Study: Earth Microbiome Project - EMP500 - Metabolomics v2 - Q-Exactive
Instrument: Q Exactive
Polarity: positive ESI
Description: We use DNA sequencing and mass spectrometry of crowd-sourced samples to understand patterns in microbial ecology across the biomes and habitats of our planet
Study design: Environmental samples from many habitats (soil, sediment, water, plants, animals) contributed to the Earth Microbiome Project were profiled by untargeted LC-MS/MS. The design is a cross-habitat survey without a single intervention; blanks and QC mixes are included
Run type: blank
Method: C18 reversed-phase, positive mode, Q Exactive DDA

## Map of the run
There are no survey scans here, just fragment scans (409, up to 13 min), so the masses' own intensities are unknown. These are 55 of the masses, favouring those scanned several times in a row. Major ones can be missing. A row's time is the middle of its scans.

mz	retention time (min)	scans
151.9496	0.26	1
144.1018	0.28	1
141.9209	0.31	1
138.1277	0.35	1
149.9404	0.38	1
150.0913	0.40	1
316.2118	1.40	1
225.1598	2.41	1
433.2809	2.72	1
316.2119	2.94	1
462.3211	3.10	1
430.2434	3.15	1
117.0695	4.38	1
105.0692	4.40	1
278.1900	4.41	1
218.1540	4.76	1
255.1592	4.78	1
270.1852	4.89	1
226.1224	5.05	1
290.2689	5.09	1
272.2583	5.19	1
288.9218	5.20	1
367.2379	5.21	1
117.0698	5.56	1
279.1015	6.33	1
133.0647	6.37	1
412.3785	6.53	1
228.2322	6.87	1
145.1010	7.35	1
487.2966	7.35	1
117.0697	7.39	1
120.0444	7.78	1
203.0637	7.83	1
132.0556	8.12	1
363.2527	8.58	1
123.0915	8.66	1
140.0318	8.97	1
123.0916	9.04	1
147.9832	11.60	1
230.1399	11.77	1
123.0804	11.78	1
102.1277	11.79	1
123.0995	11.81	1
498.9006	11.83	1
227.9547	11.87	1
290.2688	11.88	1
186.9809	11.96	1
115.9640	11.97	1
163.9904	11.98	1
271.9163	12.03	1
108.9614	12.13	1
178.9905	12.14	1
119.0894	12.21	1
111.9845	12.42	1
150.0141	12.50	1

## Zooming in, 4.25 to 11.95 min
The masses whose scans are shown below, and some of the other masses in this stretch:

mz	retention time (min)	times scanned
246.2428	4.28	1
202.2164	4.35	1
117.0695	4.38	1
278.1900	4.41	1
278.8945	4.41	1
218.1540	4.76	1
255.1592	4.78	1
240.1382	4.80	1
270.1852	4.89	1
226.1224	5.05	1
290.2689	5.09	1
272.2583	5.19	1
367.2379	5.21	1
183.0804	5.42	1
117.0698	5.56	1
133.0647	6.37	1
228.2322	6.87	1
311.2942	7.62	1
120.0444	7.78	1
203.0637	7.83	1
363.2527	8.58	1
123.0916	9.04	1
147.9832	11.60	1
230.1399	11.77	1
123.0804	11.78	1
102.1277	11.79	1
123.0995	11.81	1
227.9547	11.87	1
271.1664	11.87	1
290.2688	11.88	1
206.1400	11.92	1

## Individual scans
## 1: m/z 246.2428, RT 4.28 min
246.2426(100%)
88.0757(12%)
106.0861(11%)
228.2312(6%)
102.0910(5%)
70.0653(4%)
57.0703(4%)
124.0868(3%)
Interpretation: The ion is C14H32NO2+.
Peak assignments:
- 246.2426 = C14H32NO2+ precursor
- 228.2312 = C14H30NO+ (loss of H2O)
- 57.0703 = C4H9+ (loss of C10H23NO2)

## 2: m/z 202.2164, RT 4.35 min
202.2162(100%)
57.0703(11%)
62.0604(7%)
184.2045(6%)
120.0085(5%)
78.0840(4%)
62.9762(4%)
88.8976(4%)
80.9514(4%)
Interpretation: The ion is C12H28NO+.

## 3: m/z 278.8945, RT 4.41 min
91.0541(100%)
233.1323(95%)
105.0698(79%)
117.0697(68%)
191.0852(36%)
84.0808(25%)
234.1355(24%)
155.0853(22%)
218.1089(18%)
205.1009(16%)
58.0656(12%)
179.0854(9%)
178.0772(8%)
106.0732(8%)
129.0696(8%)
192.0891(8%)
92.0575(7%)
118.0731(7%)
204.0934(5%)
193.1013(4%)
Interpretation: By mass alone: 58.0656 C3H8N+.

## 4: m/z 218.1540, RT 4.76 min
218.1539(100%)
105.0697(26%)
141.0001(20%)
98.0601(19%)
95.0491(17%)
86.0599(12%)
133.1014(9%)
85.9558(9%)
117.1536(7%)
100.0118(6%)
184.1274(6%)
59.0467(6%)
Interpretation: Ion C14H20NO+, likely [M+H]+ of C14H19NO; structure open. Likely class: Benzene and substituted derivatives.
Peak assignments:
- 218.1539 = C14H20NO+ precursor
- 133.1014 = C10H13+ (loss of C4H7NO)
- 105.0697 = C8H9+ (loss of C6H11NO)
- 98.0601 = C5H8NO+ (loss of C9H12)
- 95.0491 = C6H7O+ (loss of C8H13N)
- 86.0599 = C4H8NO+ (loss of C10H12)
Possible structures for C14H19NO [M+H]+ (probability):
- 0.35 1-[3-(4-methylphenyl)propyl]pyrrolidin-2-one, Cc1ccc(CCCN2CCCC2=O)cc1
- 0.03 Cc1cccc(CCCN2CCCC2=O)c1 (in silico)
- 0.62 something else

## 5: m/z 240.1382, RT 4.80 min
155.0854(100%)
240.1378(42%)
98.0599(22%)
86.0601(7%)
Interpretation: Ion C16H18NO+, likely [M+H]+ of C16H17NO; structure open.
Peak assignments:
- 240.1378 = C16H18NO+ precursor
- 155.0854 = C12H11+ (loss of C4H7NO)
- 98.0599 = C5H8NO+ (loss of C11H10)
- 86.0601 = C4H8NO+ (loss of C12H10)
Possible structures for C16H17NO [M+H]+ (probability):
- 0.20 1-(2-naphthalen-1-ylethyl)pyrrolidin-2-one, O=C1CCCN1CCc1cccc2ccccc12
- 0.17 1-(2-naphthalen-2-ylethyl)pyrrolidin-2-one, O=C1CCCN1CCc1ccc2ccccc2c1
- 0.63 something else

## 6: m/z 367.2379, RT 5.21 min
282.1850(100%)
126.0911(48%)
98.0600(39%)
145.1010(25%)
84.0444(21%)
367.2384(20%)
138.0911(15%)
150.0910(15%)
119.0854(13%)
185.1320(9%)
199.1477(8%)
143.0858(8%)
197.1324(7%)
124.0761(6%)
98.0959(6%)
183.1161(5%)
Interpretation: Ion formula probably C23H31N2O2+.
Peak assignments:
- 367.2384 = C23H31N2O2+ precursor
- 282.1850 = C19H24NO+ (loss of C4H7NO)
- 199.1477 = C15H19+ (loss of C8H12N2O2)
- 197.1324 = C15H17+ (loss of C8H14N2O2)
- 185.1320 = C14H17+ (loss of C9H14N2O2)
- 183.1161 = C14H15+ (loss of C9H16N2O2)
- 150.0910 = C9H12NO+
- 145.1010 = C11H13+
- 143.0858 = C11H11+
- 138.0911 = C8H12NO+
- 126.0911 = C7H12NO+
- 124.0761 = C7H10NO+
- 119.0854 = C9H11+
- 98.0959 = C6H12N+
- 98.0600 = C5H8NO+
- 84.0444 = C4H6NO+

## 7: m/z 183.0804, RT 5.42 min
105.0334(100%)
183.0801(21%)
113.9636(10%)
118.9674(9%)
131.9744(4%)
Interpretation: [M+H]+ of C13H10O: Benzophenone, O=C(c1ccccc1)c1ccccc1.
Peak assignments:
- 183.0801 = C13H11O+ precursor
- 105.0334 = C7H5O+ benzoyl
Possible structures for C13H10O [M+H]+ (probability):
- 0.93 Benzophenone, O=C(c1ccccc1)c1ccccc1
- 0.07 something else

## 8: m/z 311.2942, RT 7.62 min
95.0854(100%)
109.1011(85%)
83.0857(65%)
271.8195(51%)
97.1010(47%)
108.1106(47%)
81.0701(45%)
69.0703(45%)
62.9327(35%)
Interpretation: Ion C20H39O2+, likely [M+H]+ of C20H38O2; structure open.
Peak assignments:
- 109.1011 = C8H13+
- 97.1010 = C7H13+
- 95.0854 = C7H11+
- 83.0857 = C6H11+
- 81.0701 = C6H9+
- 69.0703 = C5H9+

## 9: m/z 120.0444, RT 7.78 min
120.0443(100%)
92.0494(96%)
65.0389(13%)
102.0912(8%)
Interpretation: Ion C7H6NO+, likely [M+H]+ of C7H5NO; structure open.
Peak assignments:
- 120.0443 = C7H6NO+ precursor
- 92.0494 = C6H6N+ (loss of CO)
- 65.0389 = C5H5+ (loss of C2HNO)
Possible structures for C7H5NO [M+H]+ (probability):
- 0.49 2-Hydroxybenzonitrile, N#Cc1ccccc1O
- 0.15 4-Hydroxybenzonitrile, N#Cc1ccc(O)cc1
- 0.06 Anthranil, c1ccc2nocc2c1
- 0.30 something else

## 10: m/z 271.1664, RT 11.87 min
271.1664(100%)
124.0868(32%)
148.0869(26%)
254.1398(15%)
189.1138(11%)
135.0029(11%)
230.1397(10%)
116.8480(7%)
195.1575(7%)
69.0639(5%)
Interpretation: Ion formula probably C14H19N6+.
Peak assignments:
- 271.1664 = C14H19N6+ precursor
- 254.1398 = C14H16N5+ (loss of NH3)
- 230.1397 = C12H16N5+ (loss of C2H3N)
- 189.1138 = C10H13N4+ (loss of C4H6N2)
- 148.0869 = C8H10N3+ (loss of C6H9N3)
- 124.0868 = C6H10N3+ (loss of C8H9N3)

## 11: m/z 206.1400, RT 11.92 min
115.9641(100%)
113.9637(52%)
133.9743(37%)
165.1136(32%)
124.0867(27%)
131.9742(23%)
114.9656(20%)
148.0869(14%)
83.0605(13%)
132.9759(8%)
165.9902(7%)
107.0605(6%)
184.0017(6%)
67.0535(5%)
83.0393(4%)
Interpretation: The ion is C10H16N5+. A better scan would help confirm this. Some main peaks are unassigned, so the spectrum may be mixed.

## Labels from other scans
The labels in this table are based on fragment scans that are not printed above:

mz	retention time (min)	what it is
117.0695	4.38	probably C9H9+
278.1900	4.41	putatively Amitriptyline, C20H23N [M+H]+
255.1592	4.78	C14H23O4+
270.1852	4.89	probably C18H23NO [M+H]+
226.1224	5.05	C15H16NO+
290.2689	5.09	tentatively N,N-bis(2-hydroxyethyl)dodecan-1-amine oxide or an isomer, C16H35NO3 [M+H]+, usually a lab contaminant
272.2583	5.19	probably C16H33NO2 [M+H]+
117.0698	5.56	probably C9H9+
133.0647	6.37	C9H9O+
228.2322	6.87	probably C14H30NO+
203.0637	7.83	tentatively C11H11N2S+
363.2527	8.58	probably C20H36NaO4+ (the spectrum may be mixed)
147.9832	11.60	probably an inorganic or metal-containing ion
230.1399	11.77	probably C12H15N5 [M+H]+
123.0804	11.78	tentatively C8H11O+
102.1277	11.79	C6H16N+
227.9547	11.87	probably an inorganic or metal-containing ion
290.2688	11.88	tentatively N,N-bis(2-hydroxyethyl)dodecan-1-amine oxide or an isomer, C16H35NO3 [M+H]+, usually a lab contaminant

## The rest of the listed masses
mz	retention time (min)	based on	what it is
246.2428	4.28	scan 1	C14H32NO2+
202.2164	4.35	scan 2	probably C12H28NO+
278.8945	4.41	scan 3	not assigned
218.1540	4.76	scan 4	probably C14H19NO [M+H]+
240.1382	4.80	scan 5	probably C16H17NO [M+H]+
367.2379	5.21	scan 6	tentatively C23H31N2O2+
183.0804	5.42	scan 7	Benzophenone, C13H10O [M+H]+, usually a lab contaminant
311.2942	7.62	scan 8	probably C20H38O2 [M+H]+
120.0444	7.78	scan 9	probably C7H5NO [M+H]+
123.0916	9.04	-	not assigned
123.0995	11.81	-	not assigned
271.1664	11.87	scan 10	tentatively C14H19N6+
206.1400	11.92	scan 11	probably C10H16N5+ (the spectrum may be mixed)